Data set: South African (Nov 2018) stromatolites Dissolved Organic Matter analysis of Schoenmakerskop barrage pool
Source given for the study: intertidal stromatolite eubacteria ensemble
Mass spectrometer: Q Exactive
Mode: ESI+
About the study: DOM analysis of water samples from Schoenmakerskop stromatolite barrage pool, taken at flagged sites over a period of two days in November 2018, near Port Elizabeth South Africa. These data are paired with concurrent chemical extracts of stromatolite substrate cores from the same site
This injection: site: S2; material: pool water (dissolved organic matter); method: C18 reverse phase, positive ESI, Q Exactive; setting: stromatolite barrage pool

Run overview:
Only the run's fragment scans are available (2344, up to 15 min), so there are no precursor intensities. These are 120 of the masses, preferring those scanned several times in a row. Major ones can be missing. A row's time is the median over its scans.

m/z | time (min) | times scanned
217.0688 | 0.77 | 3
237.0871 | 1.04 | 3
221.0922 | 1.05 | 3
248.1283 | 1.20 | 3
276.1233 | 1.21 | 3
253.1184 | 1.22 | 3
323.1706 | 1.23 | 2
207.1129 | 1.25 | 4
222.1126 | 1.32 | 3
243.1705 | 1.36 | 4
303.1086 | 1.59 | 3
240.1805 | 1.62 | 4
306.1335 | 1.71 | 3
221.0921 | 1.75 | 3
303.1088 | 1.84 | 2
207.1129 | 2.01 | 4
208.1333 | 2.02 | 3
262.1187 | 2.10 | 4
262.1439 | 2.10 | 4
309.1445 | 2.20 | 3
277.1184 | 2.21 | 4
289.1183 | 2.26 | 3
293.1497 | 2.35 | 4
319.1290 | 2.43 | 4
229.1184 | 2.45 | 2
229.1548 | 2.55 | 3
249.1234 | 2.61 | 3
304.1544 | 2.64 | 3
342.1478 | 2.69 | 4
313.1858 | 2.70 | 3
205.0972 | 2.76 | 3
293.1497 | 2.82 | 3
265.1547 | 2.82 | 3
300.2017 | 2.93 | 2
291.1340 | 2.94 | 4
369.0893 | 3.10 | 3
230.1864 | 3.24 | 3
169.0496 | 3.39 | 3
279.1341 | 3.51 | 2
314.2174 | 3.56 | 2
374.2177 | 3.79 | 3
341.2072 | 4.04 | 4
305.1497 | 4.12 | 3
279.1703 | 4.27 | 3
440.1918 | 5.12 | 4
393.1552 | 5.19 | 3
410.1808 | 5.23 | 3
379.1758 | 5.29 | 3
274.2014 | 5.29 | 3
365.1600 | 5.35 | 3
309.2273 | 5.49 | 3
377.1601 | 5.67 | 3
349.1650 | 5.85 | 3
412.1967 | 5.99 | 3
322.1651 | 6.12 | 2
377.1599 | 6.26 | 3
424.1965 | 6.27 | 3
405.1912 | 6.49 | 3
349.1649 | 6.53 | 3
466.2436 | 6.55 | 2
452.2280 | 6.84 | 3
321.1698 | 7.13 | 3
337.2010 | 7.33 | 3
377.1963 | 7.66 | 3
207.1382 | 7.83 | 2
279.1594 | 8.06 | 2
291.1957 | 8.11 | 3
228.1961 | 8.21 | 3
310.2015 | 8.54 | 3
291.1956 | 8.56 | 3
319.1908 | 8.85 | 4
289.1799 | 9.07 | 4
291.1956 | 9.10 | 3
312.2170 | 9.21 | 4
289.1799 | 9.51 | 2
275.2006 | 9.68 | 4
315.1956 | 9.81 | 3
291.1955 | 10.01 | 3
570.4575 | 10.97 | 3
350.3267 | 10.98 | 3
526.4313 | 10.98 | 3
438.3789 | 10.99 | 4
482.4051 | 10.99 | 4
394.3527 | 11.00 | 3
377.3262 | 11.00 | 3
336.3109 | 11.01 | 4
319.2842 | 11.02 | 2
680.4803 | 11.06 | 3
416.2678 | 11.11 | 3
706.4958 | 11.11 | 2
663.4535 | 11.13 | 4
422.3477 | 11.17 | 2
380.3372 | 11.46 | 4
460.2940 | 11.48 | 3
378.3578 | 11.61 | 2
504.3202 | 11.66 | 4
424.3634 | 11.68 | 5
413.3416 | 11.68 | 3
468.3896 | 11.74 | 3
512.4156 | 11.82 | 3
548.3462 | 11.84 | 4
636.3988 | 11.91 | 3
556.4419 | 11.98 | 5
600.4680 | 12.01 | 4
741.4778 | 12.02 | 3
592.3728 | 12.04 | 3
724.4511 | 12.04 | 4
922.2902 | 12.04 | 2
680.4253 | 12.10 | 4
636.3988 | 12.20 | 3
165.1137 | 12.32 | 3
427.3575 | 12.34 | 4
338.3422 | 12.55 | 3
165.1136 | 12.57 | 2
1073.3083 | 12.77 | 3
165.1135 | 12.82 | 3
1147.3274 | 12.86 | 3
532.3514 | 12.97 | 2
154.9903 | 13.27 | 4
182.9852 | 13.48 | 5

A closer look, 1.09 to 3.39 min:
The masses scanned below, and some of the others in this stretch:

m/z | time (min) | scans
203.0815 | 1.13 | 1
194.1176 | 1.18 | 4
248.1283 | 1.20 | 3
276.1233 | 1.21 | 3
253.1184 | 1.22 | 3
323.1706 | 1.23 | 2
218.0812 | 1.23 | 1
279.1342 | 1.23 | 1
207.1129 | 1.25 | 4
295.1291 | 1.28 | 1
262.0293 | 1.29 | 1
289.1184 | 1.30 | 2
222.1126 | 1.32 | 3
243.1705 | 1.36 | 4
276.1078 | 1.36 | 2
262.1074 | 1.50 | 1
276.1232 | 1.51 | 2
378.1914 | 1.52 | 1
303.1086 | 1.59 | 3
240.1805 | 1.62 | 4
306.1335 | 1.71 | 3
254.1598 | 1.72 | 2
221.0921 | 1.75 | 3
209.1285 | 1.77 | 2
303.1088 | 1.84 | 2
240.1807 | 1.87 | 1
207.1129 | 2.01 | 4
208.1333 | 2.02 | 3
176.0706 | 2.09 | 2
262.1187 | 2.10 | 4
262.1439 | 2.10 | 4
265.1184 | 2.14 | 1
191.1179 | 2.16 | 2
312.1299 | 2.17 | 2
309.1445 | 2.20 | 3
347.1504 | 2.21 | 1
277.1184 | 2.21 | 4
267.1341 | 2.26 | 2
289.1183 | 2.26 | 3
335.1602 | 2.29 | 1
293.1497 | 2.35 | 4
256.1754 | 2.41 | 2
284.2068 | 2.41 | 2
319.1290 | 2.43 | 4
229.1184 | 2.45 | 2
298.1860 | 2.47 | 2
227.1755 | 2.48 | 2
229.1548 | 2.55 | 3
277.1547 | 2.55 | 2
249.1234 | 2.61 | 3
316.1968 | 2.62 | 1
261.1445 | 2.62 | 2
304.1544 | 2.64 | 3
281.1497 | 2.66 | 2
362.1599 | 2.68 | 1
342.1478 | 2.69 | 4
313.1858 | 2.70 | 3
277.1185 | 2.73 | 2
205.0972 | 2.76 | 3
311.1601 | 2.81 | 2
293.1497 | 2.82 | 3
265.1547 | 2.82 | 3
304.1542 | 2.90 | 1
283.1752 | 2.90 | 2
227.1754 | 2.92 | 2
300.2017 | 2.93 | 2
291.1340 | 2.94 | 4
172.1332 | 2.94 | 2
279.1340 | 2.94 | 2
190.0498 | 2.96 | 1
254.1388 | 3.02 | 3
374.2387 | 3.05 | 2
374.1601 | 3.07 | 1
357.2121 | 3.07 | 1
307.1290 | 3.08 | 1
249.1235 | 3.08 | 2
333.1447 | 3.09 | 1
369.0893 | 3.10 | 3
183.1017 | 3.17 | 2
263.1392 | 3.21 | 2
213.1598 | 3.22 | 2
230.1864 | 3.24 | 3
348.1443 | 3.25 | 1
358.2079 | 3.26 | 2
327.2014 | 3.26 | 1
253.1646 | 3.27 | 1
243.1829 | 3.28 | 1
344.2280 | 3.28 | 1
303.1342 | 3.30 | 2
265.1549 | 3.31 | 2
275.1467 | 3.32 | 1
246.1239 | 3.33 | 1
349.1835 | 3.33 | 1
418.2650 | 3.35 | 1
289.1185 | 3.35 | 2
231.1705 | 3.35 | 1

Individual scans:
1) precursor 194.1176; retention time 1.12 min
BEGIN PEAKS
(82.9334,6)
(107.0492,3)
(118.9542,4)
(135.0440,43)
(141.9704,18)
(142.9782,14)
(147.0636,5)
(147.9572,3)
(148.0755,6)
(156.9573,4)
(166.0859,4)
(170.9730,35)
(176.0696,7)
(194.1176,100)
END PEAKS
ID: The ion is C11H16NO2+. This scan alone may not settle the call.

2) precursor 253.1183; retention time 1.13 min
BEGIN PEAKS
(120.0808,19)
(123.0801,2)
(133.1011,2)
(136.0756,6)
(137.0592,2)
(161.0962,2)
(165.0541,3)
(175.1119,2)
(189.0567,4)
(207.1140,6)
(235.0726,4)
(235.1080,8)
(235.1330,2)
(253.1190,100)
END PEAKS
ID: Ion C12H17N2O4+, likely [M+H]+ of C12H16N2O4; structure open. Estimated probability 0.79.
Assigned peaks:
- 253.1190 precursor
- 235.1080 C12H15N2O3+ (H2O lost)
- 165.0541 C9H9O3+ (C3H8N2O lost)
- 161.0962 C11H13O+ (CH4N2O3 lost)
- 137.0592 C8H9O2+
- 136.0756 C8H10NO+
- 133.1011 C10H13+
- 123.0801 C8H11O+
- 120.0808 C8H10N+

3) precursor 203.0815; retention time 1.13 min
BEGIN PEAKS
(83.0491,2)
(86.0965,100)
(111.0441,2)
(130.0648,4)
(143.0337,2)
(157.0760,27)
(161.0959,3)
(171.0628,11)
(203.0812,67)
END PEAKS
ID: The ion is C11H11N2O2+. Another ion of the same compound would help confirm this. Much of the strong signal is not assigned to this ion.

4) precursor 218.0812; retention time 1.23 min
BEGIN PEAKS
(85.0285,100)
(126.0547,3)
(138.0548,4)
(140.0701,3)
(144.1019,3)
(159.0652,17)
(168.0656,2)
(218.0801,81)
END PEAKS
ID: The ion is C12H12NO3+. This scan alone may not settle the call. Estimated probability 0.92.
Assigned peaks:
- 218.0801 precursor
- 85.0285 C4H5O2+

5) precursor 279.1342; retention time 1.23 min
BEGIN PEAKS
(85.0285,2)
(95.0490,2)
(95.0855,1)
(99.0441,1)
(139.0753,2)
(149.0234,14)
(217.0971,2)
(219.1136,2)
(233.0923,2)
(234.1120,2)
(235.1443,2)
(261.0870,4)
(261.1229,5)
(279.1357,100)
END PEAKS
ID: Mass differences fit H2O to 261.1229, CO2 to 235.1443, C2H6O to 233.0923, C2H4O2 to 219.1136. Low-mass fragments fit 139.0753 C8H11O2+, 99.0441 C5H7O2+, 95.0855 C7H11+, 95.0490 C6H7O+, 85.0285 C4H5O2+.

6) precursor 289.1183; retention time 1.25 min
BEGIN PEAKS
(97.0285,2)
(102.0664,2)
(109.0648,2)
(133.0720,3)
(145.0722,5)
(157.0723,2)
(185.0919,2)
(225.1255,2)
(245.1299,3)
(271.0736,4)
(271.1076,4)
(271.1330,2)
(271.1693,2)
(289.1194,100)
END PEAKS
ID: Ion formula probably C15H17N2O4+. This scan alone may not settle the call.

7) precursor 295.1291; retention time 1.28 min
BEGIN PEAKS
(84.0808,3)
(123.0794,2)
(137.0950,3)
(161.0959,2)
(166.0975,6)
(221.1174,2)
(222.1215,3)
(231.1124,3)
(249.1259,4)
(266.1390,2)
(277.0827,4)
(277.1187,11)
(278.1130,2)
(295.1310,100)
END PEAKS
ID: Mass differences fit H2O to 277.1187, CH2O2 + H2O to 231.1124. Low-mass fragments fit 166.0975 C8H12N3O+, 84.0808 C5H10N+.

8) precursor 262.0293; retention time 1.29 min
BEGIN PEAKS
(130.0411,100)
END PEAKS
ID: [M+H]+ of C8H8FN3O4S; best candidate, uncertain: Emtricitabine carboxylic acid, Nc1nc(=O)n(C2CSC(C(=O)O)O2)cc1F. Estimated probability 0.60.
Ranked candidates for C8H8FN3O4S [M+H]+:
- Emtricitabine carboxylic acid, Nc1nc(=O)n(C2CSC(C(=O)O)O2)cc1F, p=0.60
- none of these, p=0.40
Assigned peaks:
- 130.0411 C4H5FN3O+

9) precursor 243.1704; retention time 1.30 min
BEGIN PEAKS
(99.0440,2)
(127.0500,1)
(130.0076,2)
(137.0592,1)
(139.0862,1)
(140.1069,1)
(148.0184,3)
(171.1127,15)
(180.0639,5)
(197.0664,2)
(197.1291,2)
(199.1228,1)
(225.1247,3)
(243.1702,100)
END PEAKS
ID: The ion is C12H23N2O3+. This scan alone may not settle the call. Estimated probability 0.96.
Assigned peaks:
- 243.1702 precursor
- 197.1291 C10H17N2O2+ (C2H6O lost)
- 171.1127 C8H15N2O2+ (C4H8O lost)
- 140.1069 C8H14NO+
- 139.0862 C7H11N2O+
- 127.0500 C5H7N2O2+
- 99.0440 C5H7O2+

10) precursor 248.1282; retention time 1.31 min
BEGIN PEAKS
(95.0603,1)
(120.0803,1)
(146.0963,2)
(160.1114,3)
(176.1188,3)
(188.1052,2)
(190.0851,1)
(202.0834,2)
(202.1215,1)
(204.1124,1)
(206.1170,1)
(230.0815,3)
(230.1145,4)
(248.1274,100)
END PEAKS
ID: Ion formula probably C14H18NO3+.

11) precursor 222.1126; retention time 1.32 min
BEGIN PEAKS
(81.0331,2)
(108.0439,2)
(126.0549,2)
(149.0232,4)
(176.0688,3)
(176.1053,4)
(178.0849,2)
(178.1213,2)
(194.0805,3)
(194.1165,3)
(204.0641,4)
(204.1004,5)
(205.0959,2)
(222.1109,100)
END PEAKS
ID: The ion is C12H16NO3+. This scan alone may not settle the call.

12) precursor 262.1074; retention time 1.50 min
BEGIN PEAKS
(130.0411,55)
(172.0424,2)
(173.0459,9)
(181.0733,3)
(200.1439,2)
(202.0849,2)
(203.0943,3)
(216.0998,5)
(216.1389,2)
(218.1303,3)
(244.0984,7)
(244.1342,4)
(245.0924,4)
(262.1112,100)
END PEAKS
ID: Candidate ion formulas, none certain: C14H16NO4+, score 0.90. The first would be C14H15NO4 as [M+H]+.

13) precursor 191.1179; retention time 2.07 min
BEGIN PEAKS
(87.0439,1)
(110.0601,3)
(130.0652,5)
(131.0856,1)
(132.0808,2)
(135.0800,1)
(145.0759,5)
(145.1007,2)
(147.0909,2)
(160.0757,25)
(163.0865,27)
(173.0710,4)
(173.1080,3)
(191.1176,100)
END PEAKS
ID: [M+H]+ of C11H14N2O; a weak lead is alline, CN1CCC2(O)c3ccccc3NC12 or something close to it. Estimated probability 0.54.
Ranked candidates for C11H14N2O [M+H]+:
- alline, CN1CCC2(O)c3ccccc3NC12, p=0.13
- none of these, p=0.87
Assigned peaks:
- 191.1176 precursor
- 173.1080 C11H13N2+ (H2O lost)
- 163.0865 C9H11N2O+ (C2H4 lost)
- 160.0757 C10H10NO+ (CH5N lost)
- 147.0909 C9H11N2+ (C2H4O lost)
- 145.0759 C9H9N2+ (C2H6O lost)
- 135.0800 C9H11O+ (C2H4N2 lost)
- 132.0808 C9H10N+ (C2H5NO lost)
- 131.0856 C10H11+ (CH4N2O lost)
- 130.0652 C9H8N+ (C2H7NO lost)
- 110.0601 C6H8NO+ (C5H7N lost)

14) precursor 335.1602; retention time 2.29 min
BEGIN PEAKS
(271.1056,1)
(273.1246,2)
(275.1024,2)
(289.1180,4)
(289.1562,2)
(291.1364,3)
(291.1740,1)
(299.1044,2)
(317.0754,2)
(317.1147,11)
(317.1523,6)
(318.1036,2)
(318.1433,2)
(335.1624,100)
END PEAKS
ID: Mass differences fit C2H6O to 289.1180.

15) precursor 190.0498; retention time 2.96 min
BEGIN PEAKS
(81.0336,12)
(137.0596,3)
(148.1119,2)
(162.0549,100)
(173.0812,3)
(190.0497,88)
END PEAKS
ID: Likely Kynurenic acid, O=C(O)c1cc(=O)c2ccccc2[nH]1 (C10H7NO3, [M+H]+). Estimated probability 0.76.
Ranked candidates for C10H7NO3 [M+H]+:
- Kynurenic acid, O=C(O)c1cc(=O)c2ccccc2[nH]1, p=0.76
- none of these, p=0.24
Assigned peaks:
- 190.0497 precursor
- 162.0549 C9H8NO2+ (CO lost)
- 81.0336 C5H5O+

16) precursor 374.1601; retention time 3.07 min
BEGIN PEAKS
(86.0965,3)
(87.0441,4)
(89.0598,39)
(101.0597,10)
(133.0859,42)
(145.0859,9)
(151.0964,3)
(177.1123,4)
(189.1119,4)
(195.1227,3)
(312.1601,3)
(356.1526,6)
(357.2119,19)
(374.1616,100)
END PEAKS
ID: Ion formula probably C20H24NO6+. Estimated probability 0.65.
Assigned peaks:
- 374.1616 precursor
- 312.1601 C19H22NO3+ (CH2O3 lost)
- 189.1119 C9H17O4+
- 177.1123 C8H17O4+
- 151.0964 C6H15O4+
- 145.0859 C7H13O3+
- 133.0859 C6H13O3+
- 101.0597 C5H9O2+
- 89.0598 C4H9O2+
- 87.0441 C4H7O2+
- 86.0965 C5H12N+

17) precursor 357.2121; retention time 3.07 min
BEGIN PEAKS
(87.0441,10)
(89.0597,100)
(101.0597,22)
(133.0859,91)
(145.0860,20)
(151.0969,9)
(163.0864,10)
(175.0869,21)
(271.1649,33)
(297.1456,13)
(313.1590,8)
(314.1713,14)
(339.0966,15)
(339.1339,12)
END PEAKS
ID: Ion formula probably C15H33O9+. Estimated probability 0.74.
Assigned peaks:
- 151.0969 C6H15O4+
- 145.0860 C7H13O3+
- 133.0859 C6H13O3+
- 101.0597 C5H9O2+
- 89.0597 C4H9O2+
- 87.0441 C4H7O2+

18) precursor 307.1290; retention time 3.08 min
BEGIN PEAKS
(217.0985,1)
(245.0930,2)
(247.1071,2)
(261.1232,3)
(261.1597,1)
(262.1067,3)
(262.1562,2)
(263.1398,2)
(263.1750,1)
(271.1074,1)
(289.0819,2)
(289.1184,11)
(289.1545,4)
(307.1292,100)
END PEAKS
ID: Ion C15H19N2O5+, likely [M+H]+ of C15H18N2O5; structure open. Estimated probability 0.71.
Assigned peaks:
- 307.1292 precursor
- 289.1184 C15H17N2O4+ (H2O lost)
- 271.1074 C15H15N2O3+ (2 H2O lost)
- 263.1398 C14H19N2O3+ (CO2 lost)
- 262.1067 C14H16NO4+ (CH3NO lost)
- 261.1232 C14H17N2O3+ (CH2O2 lost)
- 247.1071 C13H15N2O3+ (C2H4O2 lost)

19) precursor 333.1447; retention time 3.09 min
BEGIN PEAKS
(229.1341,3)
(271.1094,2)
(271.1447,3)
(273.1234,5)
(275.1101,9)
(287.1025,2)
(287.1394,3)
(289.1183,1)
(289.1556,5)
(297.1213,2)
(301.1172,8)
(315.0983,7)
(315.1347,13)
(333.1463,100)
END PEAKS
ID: Ion C17H21N2O5+, likely [M+H]+ of C17H20N2O5; structure open. This scan alone may not settle the call. Estimated probability 0.83.
Assigned peaks:
- 333.1463 precursor
- 315.1347 C17H19N2O4+ (H2O lost)
- 301.1172 C16H17N2O4+ (CH4O lost)
- 289.1183 C15H17N2O4+ (C2H4O lost)
- 287.1394 C16H19N2O3+ (CH2O2 lost)
- 287.1025 C15H15N2O4+ (C2H6O lost)
- 273.1234 C15H17N2O3+ (C2H4O2 lost)
- 271.1447 C16H19N2O2+ (CH2O3 lost)
- 229.1341 C14H17N2O+

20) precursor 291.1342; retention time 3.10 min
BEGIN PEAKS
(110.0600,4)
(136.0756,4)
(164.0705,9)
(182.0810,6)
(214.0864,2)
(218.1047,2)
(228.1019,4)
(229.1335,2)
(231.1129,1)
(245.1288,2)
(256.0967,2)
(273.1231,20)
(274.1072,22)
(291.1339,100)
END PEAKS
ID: The ion is C15H19N2O4+. Estimated probability 0.99.
Assigned peaks:
- 291.1339 precursor
- 274.1072 C15H16NO4+ (NH3 lost)
- 273.1231 C15H17N2O3+ (H2O lost)
- 256.0967 C15H14NO3+ (H2O + NH3 lost)
- 245.1288 C14H17N2O2+ (CH2O2 lost)
- 231.1129 C13H15N2O2+ (C2H4O2 lost)
- 229.1335 C14H17N2O+ (CH2O3 lost)
- 228.1019 C14H14NO2+ (CH5NO2 lost)
- 214.0864 C13H12NO2+ (C2H7NO2 lost)
- 182.0810 C9H12NO3+
- 164.0705 C9H10NO2+
- 136.0756 C8H10NO+
- 110.0600 C6H8NO+

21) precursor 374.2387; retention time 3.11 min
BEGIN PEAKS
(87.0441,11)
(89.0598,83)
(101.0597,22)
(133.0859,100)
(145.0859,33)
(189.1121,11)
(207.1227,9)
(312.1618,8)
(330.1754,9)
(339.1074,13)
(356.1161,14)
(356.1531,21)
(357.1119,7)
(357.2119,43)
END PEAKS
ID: Ion C15H36NO9+, likely [M+NH4]+ of C15H32O9; structure open. Estimated probability 0.96. Class: Glycerolipids.
Assigned peaks:
- 357.2119 C15H33O9+ (NH3 lost)
- 330.1754 C12H28NO9+ (C3H8 lost)
- 189.1121 C9H17O4+
- 145.0859 C7H13O3+
- 133.0859 C6H13O3+
- 101.0597 C5H9O2+
- 89.0598 C4H9O2+
- 87.0441 C4H7O2+

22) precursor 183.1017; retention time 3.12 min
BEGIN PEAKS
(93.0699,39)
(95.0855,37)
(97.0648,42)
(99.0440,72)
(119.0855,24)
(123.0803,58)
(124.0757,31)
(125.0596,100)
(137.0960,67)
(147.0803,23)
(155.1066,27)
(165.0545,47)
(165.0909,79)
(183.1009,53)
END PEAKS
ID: The ion is C10H15O3+. Estimated probability 1.00.
Assigned peaks:
- 183.1009 precursor
- 165.0909 C10H13O2+ (H2O lost)
- 155.1066 C9H15O2+ (CO lost)
- 147.0803 C10H11O+ (2 H2O lost)
- 137.0960 C9H13O+ (CH2O2 lost)
- 125.0596 C7H9O2+ (C3H6O lost)
- 123.0803 C8H11O+ (C2H4O2 lost)
- 119.0855 C9H11+ (CH2O2 + H2O lost)
- 99.0440 C5H7O2+ (C5H8O lost)
- 97.0648 C6H9O+ (C4H6O2 lost)
- 95.0855 C7H11+ (C3H4O3 lost)
- 93.0699 C7H9+ (C3H6O3 lost)

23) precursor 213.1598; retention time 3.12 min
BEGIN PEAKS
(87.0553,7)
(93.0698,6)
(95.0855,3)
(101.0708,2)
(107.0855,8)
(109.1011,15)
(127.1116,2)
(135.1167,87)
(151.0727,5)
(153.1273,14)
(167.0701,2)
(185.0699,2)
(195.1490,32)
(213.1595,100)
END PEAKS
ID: The ion is C11H21N2O2+. Estimated probability 0.99.
Assigned peaks:
- 213.1595 precursor
- 195.1490 C11H19N2O+ (H2O lost)
- 153.1273 C10H17O+ (CH4N2O lost)
- 135.1167 C10H15+ (CH6N2O2 lost)
- 109.1011 C8H13+
- 107.0855 C8H11+
- 93.0698 C7H9+
- 87.0553 C3H7N2O+

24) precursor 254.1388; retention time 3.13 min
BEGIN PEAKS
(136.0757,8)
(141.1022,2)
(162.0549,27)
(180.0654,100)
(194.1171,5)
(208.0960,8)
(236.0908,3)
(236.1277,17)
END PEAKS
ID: Ion C13H20NO4+, likely [M+H]+ of C13H19NO4; structure open. Estimated probability 0.94.
Assigned peaks:
- 236.1277 C13H18NO3+ (H2O lost)
- 208.0960 C11H14NO3+ (C2H6O lost)
- 194.1171 C11H16NO2+ (C2H4O2 lost)
- 180.0654 C9H10NO3+ (C4H10O lost)
- 136.0757 C8H10NO+

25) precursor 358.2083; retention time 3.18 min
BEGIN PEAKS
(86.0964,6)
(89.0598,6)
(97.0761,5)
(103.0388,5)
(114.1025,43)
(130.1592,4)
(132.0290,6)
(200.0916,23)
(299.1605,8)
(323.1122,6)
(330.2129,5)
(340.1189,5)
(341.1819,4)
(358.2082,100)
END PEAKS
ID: [M+H]+ of C15H27N5O5: CC(C)CC(NC(=O)C1OC1C(=O)O)C(=O)NCCCCNC(=N)N, or an isomer much like it. Estimated probability 0.91.
Ranked candidates for C15H27N5O5 [M+H]+:
- CC(C)CC(NC(=O)C1OC1C(=O)O)C(=O)NCCCCNC(=N)N, p=0.25
- CCC(C)C(NC(=O)C1OC1C(=O)O)C(=O)NCCCCNC(=N)N (in silico), p=0.04
- CC(C)CC(NC(=O)C1OC1C(=O)O)C(=O)NCCCCN=CNN, p=0.03
- none of these, p=0.68
Assigned peaks:
- 358.2082 precursor
- 341.1819 C15H25N4O5+ (NH3 lost)
- 330.2129 C14H28N5O4+ (CO lost)
- 299.1605 C14H23N2O5+ (CH5N3 lost)
- 200.0916 C9H14NO4+
- 132.0290 C4H6NO4+
- 130.1592 C8H20N+
- 114.1025 C5H12N3+
- 103.0388 C4H7O3+
- 97.0761 C5H9N2+
- 89.0598 C4H9O2+
- 86.0964 C5H12N+

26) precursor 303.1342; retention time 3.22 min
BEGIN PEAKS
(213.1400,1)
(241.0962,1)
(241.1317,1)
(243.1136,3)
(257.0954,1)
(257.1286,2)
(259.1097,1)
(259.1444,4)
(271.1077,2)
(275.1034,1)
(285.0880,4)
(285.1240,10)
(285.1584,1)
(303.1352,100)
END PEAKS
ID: The ion is C16H19N2O4+. Estimated probability 0.98.
Assigned peaks:
- 303.1352 precursor
- 285.1240 C16H17N2O3+ (H2O lost)
- 275.1034 C14H15N2O4+ (C2H4 lost)
- 271.1077 C15H15N2O3+ (CH4O lost)
- 259.1444 C15H19N2O2+ (CO2 lost)
- 257.1286 C15H17N2O2+ (CH2O2 lost)
- 243.1136 C14H15N2O2+ (C2H4O2 lost)
- 241.0962 C14H13N2O2+ (C2H6O2 lost)

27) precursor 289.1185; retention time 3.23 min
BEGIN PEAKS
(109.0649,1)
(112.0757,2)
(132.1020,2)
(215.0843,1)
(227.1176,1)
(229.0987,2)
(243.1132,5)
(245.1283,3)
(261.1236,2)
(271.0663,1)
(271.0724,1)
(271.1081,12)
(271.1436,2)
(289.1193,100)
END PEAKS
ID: The ion is C15H17N2O4+. Estimated probability 1.00.
Assigned peaks:
- 289.1193 precursor
- 271.1081 C15H15N2O3+ (H2O lost)
- 261.1236 C14H17N2O3+ (CO lost)
- 245.1283 C14H17N2O2+ (CO2 lost)
- 243.1132 C14H15N2O2+ (CH2O2 lost)
- 227.1176 C14H15N2O+ (CH2O3 lost)
- 112.0757 C6H10NO+
- 109.0649 C7H9O+

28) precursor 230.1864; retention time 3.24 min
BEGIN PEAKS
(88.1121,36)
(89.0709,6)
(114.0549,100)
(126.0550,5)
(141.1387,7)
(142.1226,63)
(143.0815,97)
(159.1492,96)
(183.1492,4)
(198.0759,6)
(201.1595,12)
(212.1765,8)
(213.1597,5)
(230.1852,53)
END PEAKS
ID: Ion C11H24N3O2+, likely [M+H]+ of C11H23N3O2; structure open. Estimated probability 0.99. Class: Carboxylic acids and derivatives.
Assigned peaks:
- 230.1852 precursor
- 213.1597 C11H21N2O2+ (NH3 lost)
- 212.1765 C11H22N3O+ (H2O lost)
- 201.1595 C10H21N2O2+ (CH3N lost)
- 183.1492 C10H19N2O+ (CH5NO lost)
- 159.1492 C8H19N2O+ (C3H5NO lost)
- 143.0815 C6H11N2O2+ (C5H13N lost)
- 142.1226 C8H16NO+ (C3H8N2O lost)
- 141.1387 C8H17N2+ (C3H7NO2 lost)
- 126.0550 C6H8NO2+
- 114.0549 C5H8NO2+
- 89.0709 C3H9N2O+
- 88.1121 C5H14N+

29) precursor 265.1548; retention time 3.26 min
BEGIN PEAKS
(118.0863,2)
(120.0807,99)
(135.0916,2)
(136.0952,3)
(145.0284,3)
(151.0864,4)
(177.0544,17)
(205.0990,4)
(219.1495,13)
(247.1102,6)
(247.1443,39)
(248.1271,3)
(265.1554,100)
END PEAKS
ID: Ion C14H21N2O3+, likely [M+H]+ of C14H20N2O3; structure open. Estimated probability 0.95. Class: Carboxylic acids and derivatives.
Assigned peaks:
- 265.1554 precursor
- 247.1443 C14H19N2O2+ (H2O lost)
- 219.1495 C13H19N2O+ (CH2O2 lost)
- 177.0544 C10H9O3+ (C4H12N2 lost)
- 151.0864 C8H11N2O+
- 120.0807 C8H10N+

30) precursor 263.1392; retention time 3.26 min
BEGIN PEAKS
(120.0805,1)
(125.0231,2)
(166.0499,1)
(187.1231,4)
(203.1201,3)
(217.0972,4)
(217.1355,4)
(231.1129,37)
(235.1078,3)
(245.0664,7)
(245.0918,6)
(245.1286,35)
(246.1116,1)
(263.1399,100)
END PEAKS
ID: The ion is C14H19N2O3+. Estimated probability 0.99.
Assigned peaks:
- 263.1399 precursor
- 245.1286 C14H17N2O2+ (H2O lost)
- 235.1078 C12H15N2O3+ (C2H4 lost)
- 231.1129 C13H15N2O2+ (CH4O lost)
- 217.0972 C12H13N2O2+ (C2H6O lost)
- 187.1231 C12H15N2+ (C2H4O3 lost)
- 125.0231 C6H5O3+

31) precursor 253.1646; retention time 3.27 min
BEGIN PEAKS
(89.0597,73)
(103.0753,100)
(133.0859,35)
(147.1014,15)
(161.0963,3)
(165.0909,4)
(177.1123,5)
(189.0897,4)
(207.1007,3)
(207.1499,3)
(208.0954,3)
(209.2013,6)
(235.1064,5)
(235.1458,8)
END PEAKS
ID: Likely 2,5,8,11,14-Pentaoxahexadecan-16-ol, COCCOCCOCCOCCOCCO (C11H24O6, [M+H]+). Estimated probability 0.81. Class: Organooxygen compounds.
Ranked candidates for C11H24O6 [M+H]+:
- 2,5,8,11,14-Pentaoxahexadecan-16-ol, COCCOCCOCCOCCOCCO, p=0.81
- none of these, p=0.19
Assigned peaks:
- 177.1123 C8H17O4+ (C3H8O2 lost)
- 147.1014 C7H15O3+ (*CCOCCOCCOC)
- 133.0859 C6H13O3+
- 103.0753 C5H11O2+ (*CCOCCOC)
- 89.0597 C4H9O2+

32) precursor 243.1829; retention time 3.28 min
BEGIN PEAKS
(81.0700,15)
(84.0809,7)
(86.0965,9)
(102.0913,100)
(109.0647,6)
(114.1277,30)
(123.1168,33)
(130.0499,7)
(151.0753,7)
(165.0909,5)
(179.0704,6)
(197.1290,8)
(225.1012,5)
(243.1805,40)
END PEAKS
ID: Low-mass fragments fit 123.1168 C9H15+, 114.1277 C7H16N+, 102.0913 C5H12NO+, 86.0965 C5H12N+, 84.0809 C5H10N+, 81.0700 C6H9+.

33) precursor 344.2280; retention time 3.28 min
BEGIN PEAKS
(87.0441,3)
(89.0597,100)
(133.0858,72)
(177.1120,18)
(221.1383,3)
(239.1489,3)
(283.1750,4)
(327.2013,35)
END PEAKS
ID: Likely heptaethylene glycol, OCCOCCOCCOCCOCCOCCOCCO (C14H30O8, [M+NH4]+). Estimated probability 0.80. Class: Organooxygen compounds.
Ranked candidates for C14H30O8 [M+NH4]+:
- heptaethylene glycol, OCCOCCOCCOCCOCCOCCOCCO, p=0.80
- none of these, p=0.20
Assigned peaks:
- 327.2013 C14H31O8+ (NH3 lost)
- 177.1120 C8H17O4+ (*CCOCCOCCOCCO)
- 133.0858 C6H13O3+ (*CCOCCOCCO)
- 89.0597 C4H9O2+ (*CCOCCO)

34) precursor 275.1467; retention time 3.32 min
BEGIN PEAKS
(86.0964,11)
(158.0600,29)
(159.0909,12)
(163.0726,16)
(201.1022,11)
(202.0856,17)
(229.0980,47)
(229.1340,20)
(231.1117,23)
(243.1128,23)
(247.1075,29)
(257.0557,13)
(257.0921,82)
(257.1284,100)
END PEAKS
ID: Appears at about the same time as scan 31, and the two masses fit one molecule, C11H24O6, as [M+H]+ there and [M+Na]+ here. Without that clue: Low-mass fragments fit 86.0964 C5H12N+.

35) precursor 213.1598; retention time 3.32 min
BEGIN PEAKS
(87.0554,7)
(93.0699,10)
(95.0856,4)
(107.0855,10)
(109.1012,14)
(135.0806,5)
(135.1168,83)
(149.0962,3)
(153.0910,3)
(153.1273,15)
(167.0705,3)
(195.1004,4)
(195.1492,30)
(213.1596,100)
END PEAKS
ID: Comes out with scan 28, and together they fit one molecule, C11H23N3O2, as [M+H]+ there and [M+H-NH3]+ here. That would make the ion C11H21N2O2+.
Assigned peaks:
- 213.1596 precursor
- 195.1492 C11H19N2O+ (H2O lost)
- 153.1273 C10H17O+ (CH4N2O lost)
- 149.0962 C10H13O+
- 135.1168 C10H15+ (CH6N2O2 lost)
- 135.0806 C9H11O+
- 109.1012 C8H13+
- 107.0855 C8H11+
- 95.0856 C7H11+
- 93.0699 C7H9+
- 87.0554 C3H7N2O+

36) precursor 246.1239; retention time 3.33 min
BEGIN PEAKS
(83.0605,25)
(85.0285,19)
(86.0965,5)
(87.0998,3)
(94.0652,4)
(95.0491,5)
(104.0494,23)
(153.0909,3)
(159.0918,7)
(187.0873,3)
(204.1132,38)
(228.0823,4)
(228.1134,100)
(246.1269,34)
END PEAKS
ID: Tentative: 4-Acetamidoantipyrine (C13H15N3O2, [M+H]+), CC(=O)Nc1c(C)n(C)n(-c2ccccc2)c1=O, or a close isomer. (Azoles).
Assigned peaks:
- 228.1134 C13H14N3O+ (H2O lost)
- 204.1132 C11H14N3O+ (C2H2O lost)
- 187.0873 C11H11N2O+ (C2H5NO lost)
- 159.0918 C10H11N2+ (C3H5NO2 lost)
- 104.0494 C7H6N+
- 94.0652 C6H8N+
- 83.0605 C4H7N2+

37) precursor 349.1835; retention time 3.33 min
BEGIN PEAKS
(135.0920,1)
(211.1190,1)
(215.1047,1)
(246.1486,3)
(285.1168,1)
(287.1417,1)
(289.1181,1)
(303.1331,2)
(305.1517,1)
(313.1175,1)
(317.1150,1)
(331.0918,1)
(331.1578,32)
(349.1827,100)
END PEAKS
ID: Elutes with scan 33, and together they fit one molecule, C14H30O8, as [M+NH4]+ there and [M+Na]+ here. The ion is then C14H30NaO8+.

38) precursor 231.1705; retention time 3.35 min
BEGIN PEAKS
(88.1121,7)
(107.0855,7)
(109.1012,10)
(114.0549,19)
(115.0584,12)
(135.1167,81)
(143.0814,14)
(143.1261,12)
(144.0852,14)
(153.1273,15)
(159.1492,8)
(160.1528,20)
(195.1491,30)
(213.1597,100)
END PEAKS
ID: Ion C11H23N2O3+, likely [M+H]+ of C11H22N2O3; structure open. Estimated probability 0.82.
Assigned peaks:
- 213.1597 C11H21N2O2+ (H2O lost)
- 195.1491 C11H19N2O+ (2 H2O lost)
- 159.1492 C8H19N2O+ (C3H4O2 lost)
- 153.1273 C10H17O+ (CH6N2O2 lost)
- 143.0814 C6H11N2O2+ (C5H12O lost)
- 135.1167 C10H15+
- 114.0549 C5H8NO2+
- 109.1012 C8H13+
- 107.0855 C8H11+
- 88.1121 C5H14N+

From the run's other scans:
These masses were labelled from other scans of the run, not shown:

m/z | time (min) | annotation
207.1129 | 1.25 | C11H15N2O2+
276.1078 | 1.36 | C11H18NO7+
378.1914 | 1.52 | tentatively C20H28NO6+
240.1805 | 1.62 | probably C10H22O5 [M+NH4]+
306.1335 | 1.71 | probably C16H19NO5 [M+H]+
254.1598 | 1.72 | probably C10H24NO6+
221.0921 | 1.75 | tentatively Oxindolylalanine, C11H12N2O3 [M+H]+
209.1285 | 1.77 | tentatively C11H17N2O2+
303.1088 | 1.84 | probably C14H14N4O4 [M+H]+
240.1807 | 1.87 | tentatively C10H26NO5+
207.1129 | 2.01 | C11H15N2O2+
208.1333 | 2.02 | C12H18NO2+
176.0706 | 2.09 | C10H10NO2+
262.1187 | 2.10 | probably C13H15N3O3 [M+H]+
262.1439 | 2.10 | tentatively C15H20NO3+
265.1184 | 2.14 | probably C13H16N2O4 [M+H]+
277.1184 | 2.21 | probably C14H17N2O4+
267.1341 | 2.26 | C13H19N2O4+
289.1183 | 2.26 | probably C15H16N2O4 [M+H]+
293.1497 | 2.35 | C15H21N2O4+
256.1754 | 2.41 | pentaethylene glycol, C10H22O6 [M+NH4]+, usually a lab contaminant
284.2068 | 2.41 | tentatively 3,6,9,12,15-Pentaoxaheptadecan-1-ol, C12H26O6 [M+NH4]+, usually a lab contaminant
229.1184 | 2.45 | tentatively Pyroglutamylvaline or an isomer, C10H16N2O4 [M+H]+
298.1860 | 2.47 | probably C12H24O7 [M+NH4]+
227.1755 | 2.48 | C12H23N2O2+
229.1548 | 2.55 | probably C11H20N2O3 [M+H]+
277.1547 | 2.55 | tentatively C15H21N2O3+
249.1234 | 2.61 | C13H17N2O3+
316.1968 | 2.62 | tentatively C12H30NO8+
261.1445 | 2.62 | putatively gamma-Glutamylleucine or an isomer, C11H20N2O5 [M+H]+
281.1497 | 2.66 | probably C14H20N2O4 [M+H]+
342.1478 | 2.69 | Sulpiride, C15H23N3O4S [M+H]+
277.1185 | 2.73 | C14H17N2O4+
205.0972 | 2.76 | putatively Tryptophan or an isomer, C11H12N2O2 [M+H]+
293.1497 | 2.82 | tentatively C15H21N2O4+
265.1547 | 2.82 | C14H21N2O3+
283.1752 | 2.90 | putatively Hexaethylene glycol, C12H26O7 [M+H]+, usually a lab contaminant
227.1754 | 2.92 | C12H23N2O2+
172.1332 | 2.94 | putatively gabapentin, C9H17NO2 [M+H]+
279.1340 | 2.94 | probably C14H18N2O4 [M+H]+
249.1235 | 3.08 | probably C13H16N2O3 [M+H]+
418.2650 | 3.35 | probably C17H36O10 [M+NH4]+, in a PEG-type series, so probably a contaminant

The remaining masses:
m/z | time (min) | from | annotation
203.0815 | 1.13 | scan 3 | probably C11H11N2O2+ (the spectrum may be mixed)
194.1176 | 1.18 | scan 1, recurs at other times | probably C11H16NO2+ (perhaps background, or a peak's tail)
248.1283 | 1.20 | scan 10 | tentatively C14H18NO3+
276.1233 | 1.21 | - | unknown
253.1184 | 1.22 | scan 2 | probably C12H16N2O4 [M+H]+
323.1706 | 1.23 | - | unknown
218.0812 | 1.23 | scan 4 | probably C12H12NO3+
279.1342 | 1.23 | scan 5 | unknown
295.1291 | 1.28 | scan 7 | unknown
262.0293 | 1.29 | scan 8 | tentatively Emtricitabine carboxylic acid, C8H8FN3O4S [M+H]+
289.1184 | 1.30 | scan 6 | tentatively C15H17N2O4+
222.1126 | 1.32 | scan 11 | probably C12H16NO3+
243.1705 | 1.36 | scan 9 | probably C12H23N2O3+
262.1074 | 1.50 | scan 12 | unknown
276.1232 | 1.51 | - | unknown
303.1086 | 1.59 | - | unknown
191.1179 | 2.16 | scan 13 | tentatively alline or an isomer, C11H14N2O [M+H]+
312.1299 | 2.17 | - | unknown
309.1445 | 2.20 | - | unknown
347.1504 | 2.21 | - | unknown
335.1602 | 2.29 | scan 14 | unknown
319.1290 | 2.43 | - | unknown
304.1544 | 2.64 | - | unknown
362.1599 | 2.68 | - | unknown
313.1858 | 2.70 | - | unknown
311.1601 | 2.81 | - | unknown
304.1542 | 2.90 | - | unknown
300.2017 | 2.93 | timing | probably [M+NH4]+ of the molecule that gives 283.1752 (putatively Hexaethylene glycol), usually a lab contaminant
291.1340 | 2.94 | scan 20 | C15H19N2O4+
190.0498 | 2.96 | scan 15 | likely Kynurenic acid, C10H7NO3 [M+H]+
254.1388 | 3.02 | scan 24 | probably C13H19NO4 [M+H]+
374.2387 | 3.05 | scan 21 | probably C15H32O9 [M+NH4]+, in a PEG-type series, so probably a contaminant
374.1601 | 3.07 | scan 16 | tentatively C20H24NO6+
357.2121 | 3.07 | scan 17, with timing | probably [M+H]+ of the molecule that gives 374.2387 (C15H32O9), in a PEG-type series, so probably a contaminant
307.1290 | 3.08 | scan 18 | probably C15H18N2O5 [M+H]+
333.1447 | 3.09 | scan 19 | probably C17H20N2O5 [M+H]+
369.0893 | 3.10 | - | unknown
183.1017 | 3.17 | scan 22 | C10H15O3+
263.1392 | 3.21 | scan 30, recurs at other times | C14H19N2O3+ (perhaps background, or a peak's tail)
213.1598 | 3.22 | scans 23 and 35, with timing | probably [M+H-NH3]+ of the molecule that gives 230.1864 (C11H23N3O2)
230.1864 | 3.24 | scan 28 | probably C11H23N3O2 [M+H]+
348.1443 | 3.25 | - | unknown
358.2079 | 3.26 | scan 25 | CC(C)CC(NC(=O)C1OC1C(=O)O)C(=O)NCCCCNC(=N)N or an isomer, C15H27N5O5 [M+H]+, usually a lab contaminant
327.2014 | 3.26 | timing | probably [M+H]+ of the molecule that gives 344.2280 (likely heptaethylene glycol), usually a lab contaminant
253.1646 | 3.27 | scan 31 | likely 2,5,8,11,14-Pentaoxahexadecan-16-ol, C11H24O6 [M+H]+, usually a lab contaminant
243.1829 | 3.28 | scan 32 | unknown
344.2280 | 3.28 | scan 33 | likely heptaethylene glycol, C14H30O8 [M+NH4]+, usually a lab contaminant
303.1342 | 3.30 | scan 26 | C16H19N2O4+
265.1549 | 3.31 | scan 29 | probably C14H20N2O3 [M+H]+
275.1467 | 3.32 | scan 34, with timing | probably [M+Na]+ of the molecule that gives 253.1646 (likely 2,5,8,11,14-Pentaoxahexadecan-16-ol), usually a lab contaminant
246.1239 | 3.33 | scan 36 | tentatively 4-Acetamidoantipyrine or an isomer, C13H15N3O2 [M+H]+
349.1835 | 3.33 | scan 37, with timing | probably [M+Na]+ of the molecule that gives 344.2280 (likely heptaethylene glycol), usually a lab contaminant
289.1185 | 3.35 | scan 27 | C15H17N2O4+
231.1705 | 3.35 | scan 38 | probably C11H22N2O3 [M+H]+

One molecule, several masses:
- At 2.90 min, 2 masses probably come from one molecule, putatively Hexaethylene glycol (C12H26O7), usually a lab contaminant: 283.1752 [M+H]+ and 300.2017 [M+NH4]+.
- At 3.05 min, 2 masses probably come from one molecule, C15H32O9, in a PEG-type series, so probably a contaminant: 374.2387 [M+NH4]+ and 357.2121 [M+H]+.
- At 3.24 min, 2 masses probably come from one molecule, C11H23N3O2: 230.1864 [M+H]+ and 213.1598 [M+H-NH3]+.
- At 3.27 min, 2 masses probably come from one molecule, likely 2,5,8,11,14-Pentaoxahexadecan-16-ol (C11H24O6), usually a lab contaminant: 253.1646 [M+H]+ and 275.1467 [M+Na]+.
- At 3.28 min, 3 masses probably come from one molecule, likely heptaethylene glycol (C14H30O8), usually a lab contaminant: 344.2280 [M+NH4]+, 327.2014 [M+H]+ and 349.1835 [M+Na]+.